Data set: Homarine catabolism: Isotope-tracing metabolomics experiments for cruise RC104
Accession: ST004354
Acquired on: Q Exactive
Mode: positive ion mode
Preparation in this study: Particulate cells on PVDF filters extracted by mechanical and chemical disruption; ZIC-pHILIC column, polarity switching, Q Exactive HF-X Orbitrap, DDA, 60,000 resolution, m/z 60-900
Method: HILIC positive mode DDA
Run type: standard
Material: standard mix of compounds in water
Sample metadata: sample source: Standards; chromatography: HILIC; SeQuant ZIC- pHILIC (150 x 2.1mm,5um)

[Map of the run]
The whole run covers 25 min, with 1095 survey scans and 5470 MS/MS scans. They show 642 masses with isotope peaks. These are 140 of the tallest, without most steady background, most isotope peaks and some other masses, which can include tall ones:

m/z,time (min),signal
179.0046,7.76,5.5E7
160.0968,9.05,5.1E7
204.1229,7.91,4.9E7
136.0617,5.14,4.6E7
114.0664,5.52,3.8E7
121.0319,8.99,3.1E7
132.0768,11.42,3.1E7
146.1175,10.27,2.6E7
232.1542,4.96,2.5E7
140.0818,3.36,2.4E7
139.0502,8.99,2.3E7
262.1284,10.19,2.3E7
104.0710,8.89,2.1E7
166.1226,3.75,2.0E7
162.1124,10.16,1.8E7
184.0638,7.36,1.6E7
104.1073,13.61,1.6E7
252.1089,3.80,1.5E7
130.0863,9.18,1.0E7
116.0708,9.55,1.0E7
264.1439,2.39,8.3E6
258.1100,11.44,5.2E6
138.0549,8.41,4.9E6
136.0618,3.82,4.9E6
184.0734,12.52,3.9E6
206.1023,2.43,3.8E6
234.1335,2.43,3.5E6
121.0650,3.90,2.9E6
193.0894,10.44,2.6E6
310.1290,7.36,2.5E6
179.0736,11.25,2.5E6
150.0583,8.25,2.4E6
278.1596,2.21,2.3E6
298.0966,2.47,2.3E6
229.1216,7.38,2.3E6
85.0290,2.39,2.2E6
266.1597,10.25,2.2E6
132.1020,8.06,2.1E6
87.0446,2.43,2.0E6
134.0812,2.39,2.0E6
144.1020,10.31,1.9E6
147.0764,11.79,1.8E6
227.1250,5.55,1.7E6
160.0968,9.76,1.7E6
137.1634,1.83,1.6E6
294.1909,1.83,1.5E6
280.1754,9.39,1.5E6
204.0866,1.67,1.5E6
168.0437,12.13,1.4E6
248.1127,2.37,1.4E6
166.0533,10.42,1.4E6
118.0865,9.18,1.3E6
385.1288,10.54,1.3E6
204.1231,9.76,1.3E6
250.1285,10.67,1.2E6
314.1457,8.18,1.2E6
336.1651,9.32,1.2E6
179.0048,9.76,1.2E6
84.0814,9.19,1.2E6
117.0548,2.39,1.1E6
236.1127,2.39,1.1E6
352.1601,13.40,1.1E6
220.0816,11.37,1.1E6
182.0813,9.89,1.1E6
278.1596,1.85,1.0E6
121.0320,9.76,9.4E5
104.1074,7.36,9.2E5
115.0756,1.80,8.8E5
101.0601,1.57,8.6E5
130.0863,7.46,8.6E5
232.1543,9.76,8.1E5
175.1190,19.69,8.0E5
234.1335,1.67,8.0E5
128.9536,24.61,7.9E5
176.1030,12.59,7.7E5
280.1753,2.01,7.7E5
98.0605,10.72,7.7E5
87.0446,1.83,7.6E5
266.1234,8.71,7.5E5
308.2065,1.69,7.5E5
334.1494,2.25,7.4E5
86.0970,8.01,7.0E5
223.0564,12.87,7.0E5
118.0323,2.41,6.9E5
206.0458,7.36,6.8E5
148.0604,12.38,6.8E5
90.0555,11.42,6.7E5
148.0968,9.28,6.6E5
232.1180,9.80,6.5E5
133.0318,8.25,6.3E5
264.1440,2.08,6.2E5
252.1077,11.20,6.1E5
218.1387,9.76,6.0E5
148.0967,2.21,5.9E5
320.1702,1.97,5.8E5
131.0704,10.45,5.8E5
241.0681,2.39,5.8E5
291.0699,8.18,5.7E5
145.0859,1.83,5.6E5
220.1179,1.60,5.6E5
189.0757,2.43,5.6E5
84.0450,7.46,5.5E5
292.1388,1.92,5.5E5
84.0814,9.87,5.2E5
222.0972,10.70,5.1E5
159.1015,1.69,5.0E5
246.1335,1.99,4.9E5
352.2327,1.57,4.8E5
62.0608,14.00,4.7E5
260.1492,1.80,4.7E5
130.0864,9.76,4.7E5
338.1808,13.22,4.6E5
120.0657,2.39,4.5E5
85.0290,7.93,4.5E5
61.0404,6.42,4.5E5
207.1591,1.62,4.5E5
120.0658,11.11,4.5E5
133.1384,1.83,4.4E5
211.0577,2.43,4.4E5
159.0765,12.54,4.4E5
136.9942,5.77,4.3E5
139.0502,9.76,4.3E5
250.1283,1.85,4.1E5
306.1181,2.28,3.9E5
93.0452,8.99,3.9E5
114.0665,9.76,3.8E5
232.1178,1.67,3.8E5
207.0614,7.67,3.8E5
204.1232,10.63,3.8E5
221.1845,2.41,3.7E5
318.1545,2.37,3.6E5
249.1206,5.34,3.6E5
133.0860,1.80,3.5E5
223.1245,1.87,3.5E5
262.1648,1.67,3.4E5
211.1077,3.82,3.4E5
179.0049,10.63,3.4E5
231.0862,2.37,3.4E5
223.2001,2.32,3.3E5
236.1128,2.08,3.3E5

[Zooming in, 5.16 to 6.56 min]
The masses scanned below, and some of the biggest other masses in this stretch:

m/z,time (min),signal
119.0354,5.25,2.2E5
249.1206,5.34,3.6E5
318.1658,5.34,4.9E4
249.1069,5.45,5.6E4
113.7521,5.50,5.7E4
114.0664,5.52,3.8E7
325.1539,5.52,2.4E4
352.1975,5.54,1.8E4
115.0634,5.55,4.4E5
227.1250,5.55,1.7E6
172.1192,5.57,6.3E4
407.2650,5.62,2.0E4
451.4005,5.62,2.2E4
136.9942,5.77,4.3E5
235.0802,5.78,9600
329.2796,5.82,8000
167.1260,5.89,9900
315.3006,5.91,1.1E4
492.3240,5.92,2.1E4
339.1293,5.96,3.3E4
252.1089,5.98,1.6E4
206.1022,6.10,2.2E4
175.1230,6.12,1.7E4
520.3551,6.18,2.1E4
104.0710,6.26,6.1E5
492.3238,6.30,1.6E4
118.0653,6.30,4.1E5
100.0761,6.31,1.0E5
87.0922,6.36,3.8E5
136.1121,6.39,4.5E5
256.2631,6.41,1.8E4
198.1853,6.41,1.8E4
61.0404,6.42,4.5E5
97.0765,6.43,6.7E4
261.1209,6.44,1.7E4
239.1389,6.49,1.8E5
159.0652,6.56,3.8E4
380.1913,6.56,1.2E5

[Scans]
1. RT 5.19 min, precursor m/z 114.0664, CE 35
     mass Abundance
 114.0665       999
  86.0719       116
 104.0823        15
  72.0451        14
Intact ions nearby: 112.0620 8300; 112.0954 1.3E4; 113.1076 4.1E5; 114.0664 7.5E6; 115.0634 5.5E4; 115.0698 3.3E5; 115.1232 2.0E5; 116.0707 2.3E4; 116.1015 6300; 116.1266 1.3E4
[M+H]+ of C4H7N3O, probably Creatinine, CN1CC(=O)NC1=N.
Assigned peaks:
  72.0451: C3H6NO+
  86.0719: C3H8N3+
  114.0665: C4H8N3O+ (precursor)
Possible structures (probability):
  0.71 Creatinine, CN1CC(=O)NC1=N as [M+H]+
  0.05 Creatine, CN(CC(=O)O)C(=N)N as [M+H-H2O]+
  0.24 something else

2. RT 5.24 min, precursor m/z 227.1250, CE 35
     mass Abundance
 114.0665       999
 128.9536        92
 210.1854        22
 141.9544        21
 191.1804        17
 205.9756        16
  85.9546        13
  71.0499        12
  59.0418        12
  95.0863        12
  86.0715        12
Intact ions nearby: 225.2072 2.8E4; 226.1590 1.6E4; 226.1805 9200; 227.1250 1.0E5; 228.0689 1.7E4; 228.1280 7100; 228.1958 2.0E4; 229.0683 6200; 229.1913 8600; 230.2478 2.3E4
Elutes with scan 1, and the two masses fit one molecule, C4H7N3O, as [M+H]+ there and [2M+H]+ here. That would make the ion C8H15N6O2+.
Assigned peaks:
  114.0665: C4H8N3O+

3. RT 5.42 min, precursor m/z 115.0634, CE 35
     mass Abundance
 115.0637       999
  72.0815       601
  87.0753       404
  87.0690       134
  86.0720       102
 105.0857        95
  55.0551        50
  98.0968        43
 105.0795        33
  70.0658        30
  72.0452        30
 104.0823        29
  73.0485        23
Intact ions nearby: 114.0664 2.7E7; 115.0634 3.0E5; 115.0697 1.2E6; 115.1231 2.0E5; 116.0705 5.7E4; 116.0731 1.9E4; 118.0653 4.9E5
By mass alone: 70.0658 C4H8N+. The spectrum may be mixed.

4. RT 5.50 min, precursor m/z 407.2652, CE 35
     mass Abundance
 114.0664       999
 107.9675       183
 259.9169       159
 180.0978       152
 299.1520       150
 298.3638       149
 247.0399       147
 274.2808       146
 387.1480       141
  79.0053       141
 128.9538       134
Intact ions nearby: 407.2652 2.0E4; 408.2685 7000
By mass alone: 114.0664 C4H8N3O+. Ranked ion formulas (unconfirmed): C21H35N4O4+ 0.08.

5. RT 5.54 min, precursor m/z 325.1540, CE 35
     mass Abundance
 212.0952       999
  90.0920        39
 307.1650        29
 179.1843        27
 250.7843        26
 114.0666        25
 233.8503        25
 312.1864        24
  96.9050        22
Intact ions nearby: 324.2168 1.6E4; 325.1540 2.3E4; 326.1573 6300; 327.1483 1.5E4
Ranked ion formulas (unconfirmed): C19H21N2O3+ 0.11.

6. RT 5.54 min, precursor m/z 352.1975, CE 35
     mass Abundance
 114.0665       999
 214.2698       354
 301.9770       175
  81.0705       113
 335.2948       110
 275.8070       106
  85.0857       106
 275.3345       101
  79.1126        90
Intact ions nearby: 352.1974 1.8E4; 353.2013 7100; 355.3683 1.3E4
By mass alone: 114.0665 C4H8N3O+, 81.0705 C6H9+.

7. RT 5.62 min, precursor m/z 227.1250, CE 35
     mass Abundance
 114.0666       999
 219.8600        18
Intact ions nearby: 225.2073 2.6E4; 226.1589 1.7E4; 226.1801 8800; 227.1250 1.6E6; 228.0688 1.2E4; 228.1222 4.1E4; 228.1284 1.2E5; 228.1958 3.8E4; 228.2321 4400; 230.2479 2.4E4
This mass peaks at the same time as that of scan 1, and together they fit one molecule, C4H7N3O, as [M+H]+ there and [2M+H]+ here. The ion is then C8H15N6O2+.
Assigned peaks:
  114.0666: C4H8N3O+

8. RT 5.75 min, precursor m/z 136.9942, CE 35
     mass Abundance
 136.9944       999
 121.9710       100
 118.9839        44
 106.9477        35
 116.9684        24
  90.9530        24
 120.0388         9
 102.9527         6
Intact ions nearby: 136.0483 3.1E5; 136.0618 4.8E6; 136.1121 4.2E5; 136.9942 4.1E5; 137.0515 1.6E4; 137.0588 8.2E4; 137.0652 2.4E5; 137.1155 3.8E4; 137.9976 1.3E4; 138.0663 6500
Likely inorganic or metal-containing ion.

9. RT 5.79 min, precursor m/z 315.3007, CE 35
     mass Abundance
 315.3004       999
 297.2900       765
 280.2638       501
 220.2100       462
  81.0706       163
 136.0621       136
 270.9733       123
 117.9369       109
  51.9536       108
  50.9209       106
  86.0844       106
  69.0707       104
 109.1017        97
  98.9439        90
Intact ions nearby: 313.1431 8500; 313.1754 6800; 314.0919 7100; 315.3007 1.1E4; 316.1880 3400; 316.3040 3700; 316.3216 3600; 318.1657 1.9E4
Best ion formula, uncertain: C18H39N2O2+.
Assigned peaks:
  69.0707: C5H9+
  81.0706: C6H9+
  109.1017: C8H13+
  280.2638: C18H34NO+
  297.2900: C18H37N2O+
  315.3004: C18H39N2O2+ (precursor)

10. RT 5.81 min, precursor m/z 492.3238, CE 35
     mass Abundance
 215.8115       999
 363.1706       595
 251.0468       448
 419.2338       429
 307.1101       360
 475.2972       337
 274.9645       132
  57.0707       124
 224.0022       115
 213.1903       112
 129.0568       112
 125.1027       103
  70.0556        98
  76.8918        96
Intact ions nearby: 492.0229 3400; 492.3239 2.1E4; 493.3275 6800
The ion is C28H47NO4P+. This scan alone may not settle the call.

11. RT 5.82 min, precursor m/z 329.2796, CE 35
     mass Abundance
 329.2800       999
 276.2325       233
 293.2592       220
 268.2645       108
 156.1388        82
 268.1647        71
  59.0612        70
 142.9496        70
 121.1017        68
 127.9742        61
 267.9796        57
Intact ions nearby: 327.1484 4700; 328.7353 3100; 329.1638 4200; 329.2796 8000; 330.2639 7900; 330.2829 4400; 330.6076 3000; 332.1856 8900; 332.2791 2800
Neutral losses: 2 H2O to 293.2592. By mass alone: 156.1388 C9H18NO+, 121.1017 C9H13+.

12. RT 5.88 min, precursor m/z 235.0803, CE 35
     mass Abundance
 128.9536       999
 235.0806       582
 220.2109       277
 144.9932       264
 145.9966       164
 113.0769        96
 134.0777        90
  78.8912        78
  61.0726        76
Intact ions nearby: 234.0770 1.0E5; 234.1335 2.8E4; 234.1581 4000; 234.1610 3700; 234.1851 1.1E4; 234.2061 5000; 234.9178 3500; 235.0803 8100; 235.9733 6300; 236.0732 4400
The ion is C7H17NNaO4S+. What was isolated is the M+1 isotope of that ion.

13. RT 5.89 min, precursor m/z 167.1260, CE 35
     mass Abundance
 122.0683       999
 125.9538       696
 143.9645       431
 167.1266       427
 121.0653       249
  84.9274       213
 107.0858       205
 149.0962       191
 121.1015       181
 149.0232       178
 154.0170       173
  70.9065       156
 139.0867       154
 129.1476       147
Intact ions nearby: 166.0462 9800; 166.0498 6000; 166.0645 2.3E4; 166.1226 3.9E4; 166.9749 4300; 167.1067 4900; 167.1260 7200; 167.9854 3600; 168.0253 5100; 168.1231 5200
Neutral losses: C2H7N to 122.0683. The spectrum may be mixed.

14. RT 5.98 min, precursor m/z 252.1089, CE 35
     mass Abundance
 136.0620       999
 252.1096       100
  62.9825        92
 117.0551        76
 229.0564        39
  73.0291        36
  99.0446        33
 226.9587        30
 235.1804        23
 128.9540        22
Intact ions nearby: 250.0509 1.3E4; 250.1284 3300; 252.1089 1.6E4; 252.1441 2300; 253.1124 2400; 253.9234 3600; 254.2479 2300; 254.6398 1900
Tentatively Deoxyadenosine, Nc1ncnc2c1ncn2C1CC(O)C(CO)O1 (C10H13N5O3, [M+H]+).
Assigned peaks:
  117.0551: C5H9O3+
  136.0620: C5H6N5+
  252.1096: C10H14N5O3+ (precursor)
Possible structures for C10H13N5O3 [M+H]+ (probability):
  0.55 Deoxyadenosine, Nc1ncnc2c1ncn2C1CC(O)C(CO)O1
  0.05 5'-deoxyadenosine, CC1OC(n2cnc3c(N)ncnc32)C(O)C1O
  0.40 something else

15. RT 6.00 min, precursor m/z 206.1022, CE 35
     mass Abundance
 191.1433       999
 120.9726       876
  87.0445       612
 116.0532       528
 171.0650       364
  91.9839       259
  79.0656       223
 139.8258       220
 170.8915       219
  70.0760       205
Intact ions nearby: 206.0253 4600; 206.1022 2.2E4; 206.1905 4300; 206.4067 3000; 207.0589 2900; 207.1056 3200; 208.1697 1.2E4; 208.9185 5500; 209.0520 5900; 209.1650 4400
Neutral losses: H2O + NH3 to 171.0650. By mass alone: 87.0445 C4H7O2+.

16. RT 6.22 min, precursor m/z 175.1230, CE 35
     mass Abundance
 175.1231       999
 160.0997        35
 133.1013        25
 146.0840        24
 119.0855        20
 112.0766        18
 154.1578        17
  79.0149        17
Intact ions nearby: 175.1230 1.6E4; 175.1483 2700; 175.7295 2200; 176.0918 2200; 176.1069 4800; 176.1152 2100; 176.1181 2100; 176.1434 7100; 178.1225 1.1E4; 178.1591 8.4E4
The ion is C11H15N2+.
Assigned peaks:
  119.0855: C9H11+
  133.1013: C10H13+
  146.0840: C9H10N2+•
  160.0997: C10H12N2+•
  175.1231: C11H15N2+ (precursor)

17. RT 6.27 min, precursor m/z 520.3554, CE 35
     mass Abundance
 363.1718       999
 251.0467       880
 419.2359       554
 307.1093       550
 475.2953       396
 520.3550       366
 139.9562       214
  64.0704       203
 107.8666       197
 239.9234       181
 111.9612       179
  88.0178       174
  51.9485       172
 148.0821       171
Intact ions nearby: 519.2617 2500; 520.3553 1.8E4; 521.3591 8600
Likely formula C30H47O4P ([M+NH4]+, ion C30H51NO4P+).

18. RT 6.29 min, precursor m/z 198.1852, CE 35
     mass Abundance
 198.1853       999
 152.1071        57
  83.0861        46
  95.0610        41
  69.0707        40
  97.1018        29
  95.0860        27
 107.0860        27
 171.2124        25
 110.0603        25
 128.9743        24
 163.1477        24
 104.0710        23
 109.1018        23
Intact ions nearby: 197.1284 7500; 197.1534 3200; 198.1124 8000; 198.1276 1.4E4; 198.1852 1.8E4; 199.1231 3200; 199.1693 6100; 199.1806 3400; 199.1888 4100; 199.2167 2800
Best ion formula, uncertain: C12H24NO+. The spectrum may be mixed.
Assigned peaks:
  69.0707: C5H9+
  83.0861: C6H11+
  95.0860: C7H11+
  97.1018: C7H13+
  107.0860: C8H11+
  109.1018: C8H13+
  163.1477: C12H19+
  198.1853: C12H24NO+ (precursor)

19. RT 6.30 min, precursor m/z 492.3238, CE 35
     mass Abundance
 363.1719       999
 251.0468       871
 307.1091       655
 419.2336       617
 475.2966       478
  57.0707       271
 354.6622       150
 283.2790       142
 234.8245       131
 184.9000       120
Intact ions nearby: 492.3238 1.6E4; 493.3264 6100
Likely formula C28H43O4P ([M+NH4]+, ion C28H47NO4P+).

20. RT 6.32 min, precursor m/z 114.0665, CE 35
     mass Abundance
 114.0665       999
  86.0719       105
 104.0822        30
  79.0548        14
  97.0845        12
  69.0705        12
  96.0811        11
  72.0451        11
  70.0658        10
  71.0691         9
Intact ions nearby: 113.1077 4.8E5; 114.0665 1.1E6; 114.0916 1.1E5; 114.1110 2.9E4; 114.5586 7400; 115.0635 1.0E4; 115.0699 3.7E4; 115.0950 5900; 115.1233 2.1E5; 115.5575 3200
[M+H]+ of C4H7N3O; a weak lead is Creatinine, CN1CC(=O)NC1=N or something close to it.
Assigned peaks:
  72.0451: C3H6NO+
  86.0719: C3H8N3+
  114.0665: C4H8N3O+ (precursor)
Possible structures (probability):
  0.26 Creatinine, CN1CC(=O)NC1=N as [M+H]+
  0.07 Creatine, CN(CC(=O)O)C(=N)N as [M+H-H2O]+
  0.67 something else

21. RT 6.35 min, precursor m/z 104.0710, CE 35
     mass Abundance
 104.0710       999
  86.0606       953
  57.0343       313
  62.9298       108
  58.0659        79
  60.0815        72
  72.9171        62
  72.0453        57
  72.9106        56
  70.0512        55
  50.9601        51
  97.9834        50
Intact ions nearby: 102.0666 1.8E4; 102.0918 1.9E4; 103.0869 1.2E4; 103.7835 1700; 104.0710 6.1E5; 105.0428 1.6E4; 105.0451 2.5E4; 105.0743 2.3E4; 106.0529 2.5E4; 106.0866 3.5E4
[M+H]+ of C4H9NO2, probably 3-aminoisobutanoic acid, CC(CN)C(=O)O.
Assigned peaks:
  57.0343: C3H5O+
  58.0659: C3H8N+
  60.0815: C3H10N+
  72.0453: C3H6NO+
  86.0606: C4H8NO+
  104.0710: C4H10NO2+ (precursor)
Possible structures for C4H9NO2 [M+H]+ (probability):
  0.77 3-aminoisobutanoic acid, CC(CN)C(=O)O
  0.23 something else

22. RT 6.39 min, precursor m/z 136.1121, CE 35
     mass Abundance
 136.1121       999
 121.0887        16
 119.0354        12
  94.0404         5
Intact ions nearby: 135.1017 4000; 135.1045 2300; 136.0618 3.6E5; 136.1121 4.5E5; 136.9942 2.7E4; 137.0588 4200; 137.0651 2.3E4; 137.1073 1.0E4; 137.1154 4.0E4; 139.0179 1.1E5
The ion is C9H14N+.

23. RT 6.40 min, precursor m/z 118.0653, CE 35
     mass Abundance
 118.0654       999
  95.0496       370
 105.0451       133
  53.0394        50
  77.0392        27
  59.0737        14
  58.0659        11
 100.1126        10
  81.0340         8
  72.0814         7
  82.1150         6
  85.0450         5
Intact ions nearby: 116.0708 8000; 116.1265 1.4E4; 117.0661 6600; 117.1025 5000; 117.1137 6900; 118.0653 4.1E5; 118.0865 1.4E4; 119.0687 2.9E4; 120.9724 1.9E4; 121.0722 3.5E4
Best ion formula, uncertain: C8H8N+.

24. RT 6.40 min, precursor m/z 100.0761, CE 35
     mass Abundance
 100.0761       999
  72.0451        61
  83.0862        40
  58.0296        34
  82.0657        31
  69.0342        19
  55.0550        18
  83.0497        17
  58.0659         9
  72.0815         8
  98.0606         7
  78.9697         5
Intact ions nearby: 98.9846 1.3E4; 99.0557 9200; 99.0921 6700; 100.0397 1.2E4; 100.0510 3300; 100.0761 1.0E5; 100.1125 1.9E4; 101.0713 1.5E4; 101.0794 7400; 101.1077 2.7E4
Likely formula C5H9NO ([M+H]+, ion C5H10NO+).
Assigned peaks:
  55.0550: C4H7+
  58.0296: C2H4NO+
  58.0659: C3H8N+
  69.0342: C4H5O+
  72.0451: C3H6NO+
  72.0815: C4H10N+
  82.0657: C5H8N+
  83.0497: C5H7O+
  100.0761: C5H10NO+ (precursor)
Possible structures for C5H9NO [M+H]+ (probability):
  0.16 Butyl isocyanate, CCCCN=C=O
  0.07 4-ethylazetidin-2-one, CCC1CC(=O)N1
  0.77 something else

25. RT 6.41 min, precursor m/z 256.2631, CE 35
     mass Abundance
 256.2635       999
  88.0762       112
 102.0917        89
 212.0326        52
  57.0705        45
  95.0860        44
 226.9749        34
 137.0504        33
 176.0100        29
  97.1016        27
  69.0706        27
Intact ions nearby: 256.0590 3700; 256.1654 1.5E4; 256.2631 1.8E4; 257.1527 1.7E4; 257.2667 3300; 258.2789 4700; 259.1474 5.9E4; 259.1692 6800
[M+H]+ of C16H33NO; a weak lead is Palmitamide, CCCCCCCCCCCCCCCC(N)=O or something close to it. The spectrum may be mixed.
Assigned peaks:
  57.0705: C4H9+
  69.0706: C5H9+
  88.0762: C4H10NO+
  95.0860: C7H11+
  97.1016: C7H13+
  102.0917: C5H12NO+
  256.2635: C16H34NO+ (precursor)

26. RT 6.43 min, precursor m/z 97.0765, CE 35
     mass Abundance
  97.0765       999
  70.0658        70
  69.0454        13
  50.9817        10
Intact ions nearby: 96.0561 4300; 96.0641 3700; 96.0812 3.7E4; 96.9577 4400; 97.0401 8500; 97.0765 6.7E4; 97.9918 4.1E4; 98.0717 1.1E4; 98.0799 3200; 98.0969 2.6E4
Best ion formula, uncertain: C5H9N2+.
Assigned peaks:
  69.0454: C3H5N2+
  70.0658: C4H8N+
  97.0765: C5H9N2+ (precursor)
Possible structures for C5H8N2 [M+H]+ (probability):
  0.19 2-(2-methylaziridin-1-yl)acetonitrile, CC1CN1CC#N
  0.81 something else

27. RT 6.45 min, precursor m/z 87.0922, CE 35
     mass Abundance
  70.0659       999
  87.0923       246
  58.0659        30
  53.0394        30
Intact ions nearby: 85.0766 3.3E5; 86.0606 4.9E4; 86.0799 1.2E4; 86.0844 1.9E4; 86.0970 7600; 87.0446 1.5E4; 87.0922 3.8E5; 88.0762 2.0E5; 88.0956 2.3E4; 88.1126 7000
Likely formula C4H10N2 ([M+H]+, ion C4H11N2+).
Assigned peaks:
  70.0659: C4H8N+
  87.0923: C4H11N2+ (precursor)
Possible structures for C4H10N2 [M+H]+ (probability):
  0.11 2-methylprop-1-ene-1,1-diamine, CC(C)=C(N)N
  0.04 1-imino-2-methylpropan-2-amine, CC(C)(N)C=N
  0.04 but-3-ene-1,1-diamine, C=CCC(N)N
  0.04 2-(methylideneamino)propan-2-amine, C=NC(C)(C)N
  0.03 pyrrolidin-3-amine, NC1CCNC1
  0.74 something else

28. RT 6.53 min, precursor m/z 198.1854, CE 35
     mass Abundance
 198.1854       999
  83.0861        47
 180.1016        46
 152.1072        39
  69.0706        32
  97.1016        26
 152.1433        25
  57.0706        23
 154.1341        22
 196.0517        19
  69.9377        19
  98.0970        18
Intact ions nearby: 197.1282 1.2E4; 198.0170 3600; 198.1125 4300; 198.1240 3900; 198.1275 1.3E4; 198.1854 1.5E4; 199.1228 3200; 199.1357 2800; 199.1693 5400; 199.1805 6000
Likely formula C12H23NO ([M+H]+, ion C12H24NO+). The spectrum may be mixed.
Assigned peaks:
  57.0706: C4H9+
  69.0706: C5H9+
  83.0861: C6H11+
  97.1016: C7H13+
  98.0970: C6H12N+
  152.1433: C10H18N+
  198.1854: C12H24NO+ (precursor)
Possible structures for C12H23NO [M+H]+ (probability):
  0.18 Azacyclotridecan-2-one, O=C1CCCCCCCCCCCN1
  0.82 something else

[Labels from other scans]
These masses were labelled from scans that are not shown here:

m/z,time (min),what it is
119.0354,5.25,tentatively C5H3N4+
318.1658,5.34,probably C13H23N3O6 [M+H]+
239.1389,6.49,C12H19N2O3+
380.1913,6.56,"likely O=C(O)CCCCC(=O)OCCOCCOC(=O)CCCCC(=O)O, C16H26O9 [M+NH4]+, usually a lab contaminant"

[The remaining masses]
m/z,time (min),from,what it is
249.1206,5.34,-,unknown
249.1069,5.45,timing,probably [2M+Na]+ of the molecule that gives 114.0664 (likely Creatinine)
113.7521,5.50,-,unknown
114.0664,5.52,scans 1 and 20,"likely Creatinine, C4H7N3O [M+H]+"
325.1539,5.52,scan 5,unknown
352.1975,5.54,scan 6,unknown
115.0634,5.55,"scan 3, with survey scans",probably an isotope peak of 114.0664
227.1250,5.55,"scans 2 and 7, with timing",probably [2M+H]+ of the molecule that gives 114.0664 (likely Creatinine)
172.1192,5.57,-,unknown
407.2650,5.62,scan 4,unknown
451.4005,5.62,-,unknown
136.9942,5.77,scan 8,probably an inorganic or metal-containing ion
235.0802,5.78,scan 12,perhaps an isotope peak of C7H17NNaO4S+
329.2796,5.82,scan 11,unknown
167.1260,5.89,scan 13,unknown
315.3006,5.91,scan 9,tentatively C18H39N2O2+
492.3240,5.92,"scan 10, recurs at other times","probably C28H47NO4P+ (perhaps background, or a peak's tail)"
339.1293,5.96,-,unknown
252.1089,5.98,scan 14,"tentatively Deoxyadenosine, C10H13N5O3 [M+H]+"
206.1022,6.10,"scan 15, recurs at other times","unknown (perhaps background, or a peak's tail)"
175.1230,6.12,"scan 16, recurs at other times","C11H15N2+ (perhaps background, or a peak's tail)"
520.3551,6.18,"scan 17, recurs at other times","probably C30H47O4P [M+NH4]+ (perhaps background, or a peak's tail)"
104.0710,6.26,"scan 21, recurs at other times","likely 3-aminoisobutanoic acid, C4H9NO2 [M+H]+ (perhaps background, or a peak's tail)"
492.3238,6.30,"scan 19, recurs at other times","probably C28H43O4P [M+NH4]+ (perhaps background, or a peak's tail)"
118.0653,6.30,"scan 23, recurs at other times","tentatively C8H8N+ (perhaps background, or a peak's tail)"
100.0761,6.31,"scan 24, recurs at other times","probably C5H9NO [M+H]+ (perhaps background, or a peak's tail)"
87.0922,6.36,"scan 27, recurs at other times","probably C4H10N2 [M+H]+ (perhaps background, or a peak's tail)"
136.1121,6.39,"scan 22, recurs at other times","probably C9H14N+ (perhaps background, or a peak's tail)"
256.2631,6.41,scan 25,"tentatively Palmitamide or an isomer, C16H33NO [M+H]+ (the spectrum may be mixed), usually a lab contaminant"
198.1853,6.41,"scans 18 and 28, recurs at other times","probably C12H23NO [M+H]+ (the spectrum may be mixed) (perhaps background, or a peak's tail)"
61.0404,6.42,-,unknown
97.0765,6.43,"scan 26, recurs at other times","tentatively C5H9N2+ (perhaps background, or a peak's tail)"
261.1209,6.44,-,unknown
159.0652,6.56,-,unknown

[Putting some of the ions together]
- At 5.52 min, 3 masses probably come from one molecule, likely Creatinine (C4H7N3O): 114.0664 [M+H]+, 227.1250 [2M+H]+ and 249.1069 [2M+Na]+.